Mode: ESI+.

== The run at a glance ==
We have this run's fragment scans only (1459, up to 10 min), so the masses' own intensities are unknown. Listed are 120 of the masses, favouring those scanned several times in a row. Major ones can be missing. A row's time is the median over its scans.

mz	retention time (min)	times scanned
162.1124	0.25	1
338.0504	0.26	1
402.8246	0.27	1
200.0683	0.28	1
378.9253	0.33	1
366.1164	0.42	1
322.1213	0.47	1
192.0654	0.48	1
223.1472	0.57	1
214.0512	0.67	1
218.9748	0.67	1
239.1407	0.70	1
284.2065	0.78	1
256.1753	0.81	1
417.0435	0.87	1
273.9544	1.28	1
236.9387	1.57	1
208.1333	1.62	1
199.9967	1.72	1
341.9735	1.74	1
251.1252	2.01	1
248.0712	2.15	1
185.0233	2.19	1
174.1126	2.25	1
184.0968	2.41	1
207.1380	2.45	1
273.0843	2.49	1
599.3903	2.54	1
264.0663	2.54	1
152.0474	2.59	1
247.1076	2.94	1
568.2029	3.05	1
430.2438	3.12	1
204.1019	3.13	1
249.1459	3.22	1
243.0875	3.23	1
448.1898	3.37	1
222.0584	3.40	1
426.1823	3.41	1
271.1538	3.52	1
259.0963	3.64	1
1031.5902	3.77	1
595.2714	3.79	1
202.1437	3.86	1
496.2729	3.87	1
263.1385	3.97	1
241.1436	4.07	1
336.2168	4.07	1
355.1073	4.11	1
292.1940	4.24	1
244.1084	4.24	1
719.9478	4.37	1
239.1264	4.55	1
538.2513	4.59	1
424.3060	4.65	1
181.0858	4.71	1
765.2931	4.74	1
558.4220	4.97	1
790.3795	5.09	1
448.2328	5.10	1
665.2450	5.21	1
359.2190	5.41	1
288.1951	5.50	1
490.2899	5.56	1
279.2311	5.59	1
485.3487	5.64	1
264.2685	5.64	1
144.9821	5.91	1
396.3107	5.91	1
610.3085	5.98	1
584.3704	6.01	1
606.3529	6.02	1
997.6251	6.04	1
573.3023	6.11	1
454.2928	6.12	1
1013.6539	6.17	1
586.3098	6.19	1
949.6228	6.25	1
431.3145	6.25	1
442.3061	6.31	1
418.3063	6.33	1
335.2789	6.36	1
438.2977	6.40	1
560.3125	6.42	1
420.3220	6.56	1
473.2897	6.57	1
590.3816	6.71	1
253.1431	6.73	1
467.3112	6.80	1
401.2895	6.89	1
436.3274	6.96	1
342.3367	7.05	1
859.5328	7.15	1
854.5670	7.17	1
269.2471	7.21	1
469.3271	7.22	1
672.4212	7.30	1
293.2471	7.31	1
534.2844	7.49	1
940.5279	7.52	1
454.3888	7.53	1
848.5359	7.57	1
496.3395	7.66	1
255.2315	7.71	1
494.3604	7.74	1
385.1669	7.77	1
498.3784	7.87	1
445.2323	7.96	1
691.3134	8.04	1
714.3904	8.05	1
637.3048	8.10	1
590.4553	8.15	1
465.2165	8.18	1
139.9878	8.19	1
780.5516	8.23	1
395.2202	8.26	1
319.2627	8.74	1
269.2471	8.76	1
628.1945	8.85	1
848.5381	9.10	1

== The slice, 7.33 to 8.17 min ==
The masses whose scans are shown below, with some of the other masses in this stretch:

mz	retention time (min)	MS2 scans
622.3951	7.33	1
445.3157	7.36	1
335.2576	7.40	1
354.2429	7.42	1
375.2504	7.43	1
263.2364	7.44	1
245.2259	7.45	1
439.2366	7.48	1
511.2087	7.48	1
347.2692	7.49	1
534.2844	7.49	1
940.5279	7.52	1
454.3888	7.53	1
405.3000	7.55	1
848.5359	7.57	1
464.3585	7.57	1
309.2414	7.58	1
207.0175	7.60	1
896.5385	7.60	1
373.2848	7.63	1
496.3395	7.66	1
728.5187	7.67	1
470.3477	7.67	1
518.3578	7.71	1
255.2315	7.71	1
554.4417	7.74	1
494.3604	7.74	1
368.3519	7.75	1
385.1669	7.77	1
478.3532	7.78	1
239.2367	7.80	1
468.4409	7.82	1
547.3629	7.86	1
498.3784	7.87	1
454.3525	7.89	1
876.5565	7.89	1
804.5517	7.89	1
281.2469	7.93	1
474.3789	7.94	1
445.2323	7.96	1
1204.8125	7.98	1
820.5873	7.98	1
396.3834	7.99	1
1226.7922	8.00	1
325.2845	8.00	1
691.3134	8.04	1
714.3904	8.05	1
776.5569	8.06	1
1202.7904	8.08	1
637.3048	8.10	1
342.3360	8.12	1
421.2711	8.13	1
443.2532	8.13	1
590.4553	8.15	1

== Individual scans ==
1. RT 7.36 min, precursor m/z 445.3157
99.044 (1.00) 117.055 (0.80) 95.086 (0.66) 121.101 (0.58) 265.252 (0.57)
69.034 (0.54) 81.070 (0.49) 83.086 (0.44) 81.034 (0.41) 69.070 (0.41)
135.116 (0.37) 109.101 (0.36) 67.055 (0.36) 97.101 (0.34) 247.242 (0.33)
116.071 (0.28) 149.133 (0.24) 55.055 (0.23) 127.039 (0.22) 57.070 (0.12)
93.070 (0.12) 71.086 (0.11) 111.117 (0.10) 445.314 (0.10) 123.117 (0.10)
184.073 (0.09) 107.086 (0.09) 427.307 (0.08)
Best ion formula, uncertain: C24H45O7+.
Peak formulas, by exact mass: 55.055 = C4H7+ | 57.070 = C4H9+ | 67.055 = C5H7+ | 69.034 = C4H5O+ | 69.070 = C5H9+ | 71.086 = C5H11+ | 81.034 = C5H5O+ | 81.070 = C6H9+ | 83.086 = C6H11+ | 93.070 = C7H9+ | 95.086 = C7H11+ | 97.101 = C7H13+ | 99.044 = C5H7O2+ | 107.086 = C8H11+ | 109.101 = C8H13+ | 111.117 = C8H15+ | 117.055 = C5H9O3+ | 121.101 = C9H13+ | 123.117 = C9H15+ | 127.039 = C6H7O3+ | 135.116 = C10H15+ | 149.133 = C11H17+ | 247.242 = C18H31+ | 265.252 = C18H33O+ | 427.307 = C24H43O6+ (loss of H2O) | 445.314 = precursor

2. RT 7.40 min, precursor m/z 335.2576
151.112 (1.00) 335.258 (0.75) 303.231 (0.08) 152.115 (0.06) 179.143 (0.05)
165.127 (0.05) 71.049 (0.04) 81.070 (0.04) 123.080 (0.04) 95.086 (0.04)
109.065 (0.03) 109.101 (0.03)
C21H35O3+; most likely C21H34O3 as [M+H]+. No structure assigned.
Chance of each structure for C21H34O3 [M+H]+: 16% CCCc1oc(C=CCCCCCCCCC(=O)OC)c(C)c1C (in silico) | 3% COC(=O)CC(C)CCC1(C)C2=C(CCC1C)C(C)(C)C(=O)CC2 | 81% other
Peak formulas, by exact mass: 71.049 = C4H7O+ | 81.070 = C6H9+ | 151.112 = C10H15O+ | 165.127 = C11H17O+ | 179.143 = C12H19O+ | 335.258 = precursor

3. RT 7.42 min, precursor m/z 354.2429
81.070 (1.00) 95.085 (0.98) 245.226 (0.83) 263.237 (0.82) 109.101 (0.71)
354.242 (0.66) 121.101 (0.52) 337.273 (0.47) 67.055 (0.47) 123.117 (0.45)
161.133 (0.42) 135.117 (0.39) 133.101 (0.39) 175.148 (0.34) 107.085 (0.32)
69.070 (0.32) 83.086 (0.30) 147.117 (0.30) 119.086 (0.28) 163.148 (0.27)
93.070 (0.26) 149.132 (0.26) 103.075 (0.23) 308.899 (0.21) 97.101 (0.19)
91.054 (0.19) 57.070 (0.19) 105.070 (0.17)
Formula only (level 4): ion C23H32NO2+; adduct uncertain.
Peak formulas, by exact mass: 57.070 = C4H9+ | 67.055 = C5H7+ | 69.070 = C5H9+ | 81.070 = C6H9+ | 83.086 = C6H11+ | 91.054 = C7H7+ | 93.070 = C7H9+ | 95.085 = C7H11+ | 97.101 = C7H13+ | 103.075 = C5H11O2+ | 105.070 = C8H9+ | 107.085 = C8H11+ | 109.101 = C8H13+ | 119.086 = C9H11+ | 121.101 = C9H13+ | 123.117 = C9H15+ | 133.101 = C10H13+ | 135.117 = C10H15+ | 147.117 = C11H15+ | 149.132 = C11H17+ | 161.133 = C12H17+ | 163.148 = C12H19+ | 175.148 = C13H19+ | 245.226 = C18H29+ | 354.242 = precursor

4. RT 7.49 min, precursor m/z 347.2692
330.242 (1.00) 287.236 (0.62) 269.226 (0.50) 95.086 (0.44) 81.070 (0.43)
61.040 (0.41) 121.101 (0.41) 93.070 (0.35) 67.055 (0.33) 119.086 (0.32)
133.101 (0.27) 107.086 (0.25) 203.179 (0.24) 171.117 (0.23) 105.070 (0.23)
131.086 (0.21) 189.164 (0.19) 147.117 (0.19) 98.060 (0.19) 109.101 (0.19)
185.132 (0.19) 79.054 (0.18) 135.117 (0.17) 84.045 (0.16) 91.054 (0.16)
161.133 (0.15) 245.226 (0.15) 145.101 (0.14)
C21H35N2O2+; most likely C21H34N2O2 as [M+H]+. No structure assigned.
Chance of each structure for C21H34N2O2 [M+H]+: 19% CCCCCC=CCC=CCC=CCC=CCCCC(=O)NC(N)=O (in silico) | 81% other
Peak formulas, by exact mass: 67.055 = C5H7+ | 79.054 = C6H7+ | 81.070 = C6H9+ | 84.045 = C4H6NO+ | 91.054 = C7H7+ | 93.070 = C7H9+ | 95.086 = C7H11+ | 98.060 = C5H8NO+ | 105.070 = C8H9+ | 107.086 = C8H11+ | 109.101 = C8H13+ | 119.086 = C9H11+ | 121.101 = C9H13+ | 131.086 = C10H11+ | 133.101 = C10H13+ | 135.117 = C10H15+ | 145.101 = C11H13+ | 147.117 = C11H15+ | 161.133 = C12H17+ | 171.117 = C13H15+ | 185.132 = C14H17+ | 189.164 = C14H21+ | 203.179 = C15H23+ | 245.226 = C18H29+ | 269.226 = C20H29+ (loss of CH6N2O2) | 287.236 = C20H31O+ (loss of CH4N2O) | 330.242 = C21H32NO2+ (loss of NH3)

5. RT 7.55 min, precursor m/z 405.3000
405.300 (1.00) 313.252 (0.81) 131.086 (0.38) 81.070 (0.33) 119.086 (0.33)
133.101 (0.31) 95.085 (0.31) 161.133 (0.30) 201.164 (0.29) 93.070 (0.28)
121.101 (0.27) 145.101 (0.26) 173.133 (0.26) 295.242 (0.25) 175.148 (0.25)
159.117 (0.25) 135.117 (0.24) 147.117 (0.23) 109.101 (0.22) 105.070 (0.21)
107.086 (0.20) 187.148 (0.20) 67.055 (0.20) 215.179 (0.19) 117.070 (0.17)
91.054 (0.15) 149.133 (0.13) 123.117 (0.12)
Ion formula C25H41O4+; adduct and structure open.
Peak formulas, by exact mass: 67.055 = C5H7+ | 81.070 = C6H9+ | 91.054 = C7H7+ | 93.070 = C7H9+ | 95.085 = C7H11+ | 105.070 = C8H9+ | 107.086 = C8H11+ | 109.101 = C8H13+ | 117.070 = C9H9+ | 119.086 = C9H11+ | 121.101 = C9H13+ | 123.117 = C9H15+ | 131.086 = C10H11+ | 133.101 = C10H13+ | 135.117 = C10H15+ | 145.101 = C11H13+ | 147.117 = C11H15+ | 149.133 = C11H17+ | 159.117 = C12H15+ | 161.133 = C12H17+ | 173.133 = C13H17+ | 175.148 = C13H19+ | 187.148 = C14H19+ | 201.164 = C15H21+ | 215.179 = C16H23+ | 295.242 = C22H31+ | 313.252 = C22H33O+ (loss of C3H8O3) | 405.300 = precursor

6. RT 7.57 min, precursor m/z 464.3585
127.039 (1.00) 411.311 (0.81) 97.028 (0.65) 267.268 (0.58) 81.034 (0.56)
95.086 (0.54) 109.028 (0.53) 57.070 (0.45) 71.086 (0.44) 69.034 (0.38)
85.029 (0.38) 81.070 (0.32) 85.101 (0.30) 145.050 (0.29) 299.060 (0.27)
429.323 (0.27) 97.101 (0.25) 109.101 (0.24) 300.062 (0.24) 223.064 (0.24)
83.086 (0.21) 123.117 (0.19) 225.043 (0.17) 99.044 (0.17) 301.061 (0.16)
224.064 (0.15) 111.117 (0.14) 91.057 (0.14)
C24H50NO7+; most likely C24H46O7 as [M+NH4]+. No structure assigned.
Chance of each structure for C24H46O7 [M+NH4]+: 19% CCCCCCCCCCCCCCCCCC(=O)OCC1OC(O)C(O)C(O)C1O | 6% CCCCCCCCCCCCCCCCCC(=O)OC1C(O)C(O)C(O)C(O)C1O | 5% CCCCCCCCCCCCCCCC(=O)OCC1OC(OCC)C(O)C(O)C1O | 70% other
Peak formulas, by exact mass: 57.070 = C4H9+ | 69.034 = C4H5O+ | 71.086 = C5H11+ | 81.034 = C5H5O+ | 81.070 = C6H9+ | 83.086 = C6H11+ | 85.029 = C4H5O2+ | 85.101 = C6H13+ | 95.086 = C7H11+ | 97.028 = C5H5O2+ | 97.101 = C7H13+ | 99.044 = C5H7O2+ | 109.028 = C6H5O2+ | 109.101 = C8H13+ | 111.117 = C8H15+ | 123.117 = C9H15+ | 127.039 = C6H7O3+ | 145.050 = C6H9O4+ | 267.268 = C18H35O+ | 411.311 = C24H43O5+ (loss of 2 H2O + NH3) | 429.323 = C24H45O6+ (loss of H2O + NH3)

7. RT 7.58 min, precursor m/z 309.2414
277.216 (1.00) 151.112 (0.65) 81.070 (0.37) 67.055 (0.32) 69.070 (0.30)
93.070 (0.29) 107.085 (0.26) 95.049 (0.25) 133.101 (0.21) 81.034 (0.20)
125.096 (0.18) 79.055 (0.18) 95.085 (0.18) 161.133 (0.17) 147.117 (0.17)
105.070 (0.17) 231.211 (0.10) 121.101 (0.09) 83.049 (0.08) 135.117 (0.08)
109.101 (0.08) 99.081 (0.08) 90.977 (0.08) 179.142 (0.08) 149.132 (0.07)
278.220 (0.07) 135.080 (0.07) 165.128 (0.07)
Ion formula C19H33O3+; adduct and structure open. Likely class: Fatty Acyls. Possibly formed in the source.
Peak formulas, by exact mass: 67.055 = C5H7+ | 69.070 = C5H9+ | 79.055 = C6H7+ | 81.034 = C5H5O+ | 81.070 = C6H9+ | 83.049 = C5H7O+ | 93.070 = C7H9+ | 95.049 = C6H7O+ | 95.085 = C7H11+ | 99.081 = C6H11O+ | 105.070 = C8H9+ | 107.085 = C8H11+ | 109.101 = C8H13+ | 121.101 = C9H13+ | 125.096 = C8H13O+ | 133.101 = C10H13+ | 135.080 = C9H11O+ | 135.117 = C10H15+ | 147.117 = C11H15+ | 149.132 = C11H17+ | 151.112 = C10H15O+ | 161.133 = C12H17+ | 165.128 = C11H17O+ | 179.142 = C12H19O+ | 231.211 = C17H27+ (loss of C2H6O3) | 277.216 = C18H29O2+ (loss of CH4O)

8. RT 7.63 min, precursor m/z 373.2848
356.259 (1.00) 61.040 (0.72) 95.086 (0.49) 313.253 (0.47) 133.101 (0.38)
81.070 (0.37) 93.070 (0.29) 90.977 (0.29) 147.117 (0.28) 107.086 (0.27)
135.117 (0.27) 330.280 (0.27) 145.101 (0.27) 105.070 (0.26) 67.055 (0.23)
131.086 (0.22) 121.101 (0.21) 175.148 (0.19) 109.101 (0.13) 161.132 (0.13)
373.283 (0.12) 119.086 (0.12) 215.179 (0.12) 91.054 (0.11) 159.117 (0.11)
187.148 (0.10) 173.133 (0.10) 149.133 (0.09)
C23H37N2O2+; most likely C23H36N2O2 as [M+H]+. No structure assigned.
Chance of each structure for C23H36N2O2 [M+H]+: 17% CCC=CCC=CCC=CCC=CCC=CCCCCCC(=O)NC(N)=O (in silico) | 11% CC12C=CCC1C1CCC3CCCC(C(C)(C=O)NC(N)=O)C3(C)C1CC2 | 72% other
Peak formulas, by exact mass: 67.055 = C5H7+ | 81.070 = C6H9+ | 91.054 = C7H7+ | 93.070 = C7H9+ | 95.086 = C7H11+ | 105.070 = C8H9+ | 107.086 = C8H11+ | 109.101 = C8H13+ | 119.086 = C9H11+ | 121.101 = C9H13+ | 131.086 = C10H11+ | 133.101 = C10H13+ | 135.117 = C10H15+ | 145.101 = C11H13+ | 147.117 = C11H15+ | 149.133 = C11H17+ | 159.117 = C12H15+ | 161.132 = C12H17+ | 173.133 = C13H17+ | 175.148 = C13H19+ | 187.148 = C14H19+ | 215.179 = C16H23+ | 313.253 = C22H33O+ (loss of CH4N2O) | 330.280 = C22H36NO+ (loss of HNCO) | 356.259 = C23H34NO2+ (loss of NH3) | 373.283 = precursor

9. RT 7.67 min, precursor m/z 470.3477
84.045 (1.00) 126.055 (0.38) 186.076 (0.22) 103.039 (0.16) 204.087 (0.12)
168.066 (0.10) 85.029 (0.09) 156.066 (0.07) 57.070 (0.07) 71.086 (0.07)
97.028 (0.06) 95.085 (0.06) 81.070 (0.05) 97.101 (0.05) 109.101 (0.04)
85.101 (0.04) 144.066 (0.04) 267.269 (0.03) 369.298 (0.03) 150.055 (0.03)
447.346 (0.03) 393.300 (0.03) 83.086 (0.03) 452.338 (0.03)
Ion formula C26H48NO6+; adduct and structure open.
Peak formulas, by exact mass: 57.070 = C4H9+ | 71.086 = C5H11+ | 81.070 = C6H9+ | 84.045 = C4H6NO+ | 85.029 = C4H5O2+ | 85.101 = C6H13+ | 95.085 = C7H11+ | 97.028 = C5H5O2+ | 97.101 = C7H13+ | 103.039 = C4H7O3+ | 109.101 = C8H13+ | 126.055 = C6H8NO2+ | 156.066 = C7H10NO3+ | 168.066 = C8H10NO3+ | 186.076 = C8H12NO4+ | 204.087 = C8H14NO5+

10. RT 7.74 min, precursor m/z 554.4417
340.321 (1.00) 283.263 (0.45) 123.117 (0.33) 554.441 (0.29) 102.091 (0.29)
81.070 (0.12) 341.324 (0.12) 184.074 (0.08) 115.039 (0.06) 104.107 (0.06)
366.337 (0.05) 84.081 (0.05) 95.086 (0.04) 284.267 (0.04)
Ion formula C32H60NO6+; adduct and structure open.
Peak formulas, by exact mass: 81.070 = C6H9+ | 84.081 = C5H10N+ | 95.086 = C7H11+ | 102.091 = C5H12NO+ | 104.107 = C5H14NO+ | 115.039 = C5H7O3+ | 123.117 = C9H15+ | 283.263 = C18H35O2+ | 340.321 = C21H42NO2+ | 366.337 = C23H44NO2+ | 554.441 = precursor

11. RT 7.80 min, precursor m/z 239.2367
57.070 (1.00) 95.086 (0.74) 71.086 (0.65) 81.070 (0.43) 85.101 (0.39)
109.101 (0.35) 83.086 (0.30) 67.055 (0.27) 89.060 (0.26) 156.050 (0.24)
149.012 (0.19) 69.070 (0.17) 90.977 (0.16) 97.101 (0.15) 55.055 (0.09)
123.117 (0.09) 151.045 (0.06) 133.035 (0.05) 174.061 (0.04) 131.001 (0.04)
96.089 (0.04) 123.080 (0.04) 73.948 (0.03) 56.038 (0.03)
Ion formula C16H31O+; adduct and structure open.
Peak formulas, by exact mass: 55.055 = C4H7+ | 57.070 = C4H9+ | 67.055 = C5H7+ | 69.070 = C5H9+ | 71.086 = C5H11+ | 81.070 = C6H9+ | 83.086 = C6H11+ | 85.101 = C6H13+ | 95.086 = C7H11+ | 97.101 = C7H13+ | 109.101 = C8H13+ | 123.117 = C9H15+

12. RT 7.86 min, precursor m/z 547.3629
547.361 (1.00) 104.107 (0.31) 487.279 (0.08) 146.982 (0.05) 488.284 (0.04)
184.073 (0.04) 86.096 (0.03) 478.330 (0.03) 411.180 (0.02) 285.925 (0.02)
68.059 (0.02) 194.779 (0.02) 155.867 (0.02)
By mass alone: 104.107 C5H14NO+, 86.096 C5H12N+. Formula: undetermined. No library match.

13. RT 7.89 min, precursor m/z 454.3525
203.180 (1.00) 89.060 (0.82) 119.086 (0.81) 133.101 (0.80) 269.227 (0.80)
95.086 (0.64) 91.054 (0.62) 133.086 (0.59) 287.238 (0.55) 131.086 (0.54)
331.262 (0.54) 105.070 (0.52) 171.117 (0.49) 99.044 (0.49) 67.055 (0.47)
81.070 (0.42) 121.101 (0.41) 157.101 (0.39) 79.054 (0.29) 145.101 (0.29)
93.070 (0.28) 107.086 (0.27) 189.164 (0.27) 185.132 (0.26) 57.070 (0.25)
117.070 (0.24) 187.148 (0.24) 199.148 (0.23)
C26H48NO5+; most likely C26H44O5 as [M+NH4]+. No structure assigned.
Chance of each structure for C26H44O5 [M+NH4]+: 16% CCCCCC=CCC=CCC=CCC=CCCCC(=O)OCCOCCOCCO (in silico) | 84% other
Peak formulas, by exact mass: 57.070 = C4H9+ | 67.055 = C5H7+ | 79.054 = C6H7+ | 81.070 = C6H9+ | 91.054 = C7H7+ | 93.070 = C7H9+ | 95.086 = C7H11+ | 99.044 = C5H7O2+ | 105.070 = C8H9+ | 107.086 = C8H11+ | 117.070 = C9H9+ | 119.086 = C9H11+ | 121.101 = C9H13+ | 131.086 = C10H11+ | 133.101 = C10H13+ | 145.101 = C11H13+ | 157.101 = C12H13+ | 171.117 = C13H15+ | 185.132 = C14H17+ | 187.148 = C14H19+ | 189.164 = C14H21+ | 199.148 = C15H19+ | 203.180 = C15H23+

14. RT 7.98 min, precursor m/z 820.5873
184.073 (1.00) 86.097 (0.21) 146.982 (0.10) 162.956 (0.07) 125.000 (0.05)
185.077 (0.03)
C47H83NO8P+; most likely C47H82NO8P as [M+H]+. No structure assigned.
Peak formulas, by exact mass: 86.097 = C5H12N+ | 125.000 = C2H6O4P+ | 184.073 = C5H15NO4P+

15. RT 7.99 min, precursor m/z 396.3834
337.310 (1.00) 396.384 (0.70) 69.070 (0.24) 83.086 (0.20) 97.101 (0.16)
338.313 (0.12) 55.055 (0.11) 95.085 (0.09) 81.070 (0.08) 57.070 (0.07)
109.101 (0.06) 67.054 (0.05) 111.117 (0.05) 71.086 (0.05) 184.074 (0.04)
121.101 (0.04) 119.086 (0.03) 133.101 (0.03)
C25H50NO2+; most likely C25H50NO2 as [M]+. No structure assigned.
Peak formulas, by exact mass: 55.055 = C4H7+ | 57.070 = C4H9+ | 67.054 = C5H7+ | 69.070 = C5H9+ | 71.086 = C5H11+ | 81.070 = C6H9+ | 83.086 = C6H11+ | 95.085 = C7H11+ | 97.101 = C7H13+ | 109.101 = C8H13+ | 111.117 = C8H15+ | 337.310 = C22H41O2+ (loss of C3H9N) | 396.384 = precursor

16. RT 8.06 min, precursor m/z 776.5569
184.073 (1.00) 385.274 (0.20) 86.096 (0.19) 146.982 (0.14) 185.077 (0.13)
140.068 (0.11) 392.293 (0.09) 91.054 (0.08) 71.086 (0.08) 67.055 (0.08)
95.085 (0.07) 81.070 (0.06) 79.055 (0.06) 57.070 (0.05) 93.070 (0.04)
Ion formula C45H79NO7P+; adduct and structure open.
Peak formulas, by exact mass: 57.070 = C4H9+ | 67.055 = C5H7+ | 71.086 = C5H11+ | 79.055 = C6H7+ | 81.070 = C6H9+ | 86.096 = C5H12N+ | 91.054 = C7H7+ | 95.085 = C7H11+ | 184.073 = C5H15NO4P+ | 385.274 = C25H37O3+ | 392.293 = C20H43NO4P+

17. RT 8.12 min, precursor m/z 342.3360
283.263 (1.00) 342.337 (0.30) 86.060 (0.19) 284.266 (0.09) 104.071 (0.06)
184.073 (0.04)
[M]+ of C21H44NO2; a weak lead is hexadecanoylcholine, CCCCCCCCCCCCCCCC(=O)OCC[N+](C)(C)C or something close to it.
Peak formulas, by exact mass: 86.060 = C4H8NO+ | 104.071 = C4H10NO2+ | 283.263 = C18H35O2+ (loss of C3H9N) | 342.337 = precursor

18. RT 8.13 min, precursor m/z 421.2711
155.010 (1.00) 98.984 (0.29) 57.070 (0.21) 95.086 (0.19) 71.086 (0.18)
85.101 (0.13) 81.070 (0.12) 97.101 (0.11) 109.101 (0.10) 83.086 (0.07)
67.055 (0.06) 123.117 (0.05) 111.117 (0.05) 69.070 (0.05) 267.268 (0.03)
Best ion formula, uncertain: C21H42O6P+. Likely class: Glycerophospholipids.
Chance of each structure for C21H41O6P [M+H]+: 41% CPA(18:0/0:0), CCCCCCCCCCCCCCCCCC(=O)OCC1COP(=O)(O)O1 | 59% other
Peak formulas, by exact mass: 57.070 = C4H9+ | 67.055 = C5H7+ | 69.070 = C5H9+ | 71.086 = C5H11+ | 81.070 = C6H9+ | 83.086 = C6H11+ | 85.101 = C6H13+ | 95.086 = C7H11+ | 97.101 = C7H13+ | 98.984 = H4O4P+ | 109.101 = C8H13+ | 111.117 = C8H15+ | 123.117 = C9H15+ | 155.010 = C3H8O5P+

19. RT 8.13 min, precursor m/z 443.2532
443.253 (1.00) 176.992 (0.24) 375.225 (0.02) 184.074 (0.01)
Best ion formula, uncertain: C21H41NaO6P+.
Peak formulas, by exact mass: 176.992 = C3H7NaO5P+ | 443.253 = precursor

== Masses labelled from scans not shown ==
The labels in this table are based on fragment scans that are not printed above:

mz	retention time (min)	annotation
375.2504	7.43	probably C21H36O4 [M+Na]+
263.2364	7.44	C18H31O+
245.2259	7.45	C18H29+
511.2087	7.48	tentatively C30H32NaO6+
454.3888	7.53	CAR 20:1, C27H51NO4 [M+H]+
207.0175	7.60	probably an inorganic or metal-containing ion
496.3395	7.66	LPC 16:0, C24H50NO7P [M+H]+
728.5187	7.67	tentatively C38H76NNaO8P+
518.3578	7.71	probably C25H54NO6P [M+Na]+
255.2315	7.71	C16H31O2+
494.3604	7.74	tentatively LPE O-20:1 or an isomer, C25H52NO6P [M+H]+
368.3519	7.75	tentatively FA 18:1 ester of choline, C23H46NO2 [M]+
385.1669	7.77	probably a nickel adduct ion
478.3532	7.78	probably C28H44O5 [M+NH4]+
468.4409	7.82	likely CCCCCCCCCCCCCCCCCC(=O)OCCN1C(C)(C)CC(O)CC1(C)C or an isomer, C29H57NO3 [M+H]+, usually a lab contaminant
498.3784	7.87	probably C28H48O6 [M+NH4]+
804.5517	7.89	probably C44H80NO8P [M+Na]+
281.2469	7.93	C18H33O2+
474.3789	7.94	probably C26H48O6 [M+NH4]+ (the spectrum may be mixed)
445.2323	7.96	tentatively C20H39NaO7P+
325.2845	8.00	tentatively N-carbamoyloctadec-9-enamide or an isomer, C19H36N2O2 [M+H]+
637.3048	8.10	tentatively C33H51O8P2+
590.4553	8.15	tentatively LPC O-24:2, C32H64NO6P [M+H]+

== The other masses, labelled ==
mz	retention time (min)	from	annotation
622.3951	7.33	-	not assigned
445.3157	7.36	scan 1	tentatively C24H45O7+
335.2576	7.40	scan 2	probably C21H34O3 [M+H]+
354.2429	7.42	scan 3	C23H32NO2+
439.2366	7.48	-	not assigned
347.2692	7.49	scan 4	probably C21H34N2O2 [M+H]+
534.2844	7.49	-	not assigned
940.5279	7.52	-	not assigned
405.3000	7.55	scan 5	C25H41O4+
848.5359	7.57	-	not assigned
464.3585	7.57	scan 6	probably C24H46O7 [M+NH4]+
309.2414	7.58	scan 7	C19H33O3+
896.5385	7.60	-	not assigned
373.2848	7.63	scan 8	probably C23H36N2O2 [M+H]+
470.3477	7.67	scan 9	C26H48NO6+
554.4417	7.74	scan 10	C32H60NO6+
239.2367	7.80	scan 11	C16H31O+
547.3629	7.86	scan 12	not assigned
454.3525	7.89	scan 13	probably C26H44O5 [M+NH4]+
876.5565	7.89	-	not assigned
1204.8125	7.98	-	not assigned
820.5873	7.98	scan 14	probably C47H82NO8P [M+H]+
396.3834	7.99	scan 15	probably C25H50NO2 [M]+
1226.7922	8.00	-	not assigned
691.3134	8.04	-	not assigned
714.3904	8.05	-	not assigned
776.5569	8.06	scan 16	C45H79NO7P+
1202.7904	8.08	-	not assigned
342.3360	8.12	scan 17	tentatively hexadecanoylcholine or an isomer, C21H44NO2 [M]+
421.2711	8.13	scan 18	tentatively C21H42O6P+
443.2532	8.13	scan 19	tentatively C21H41NaO6P+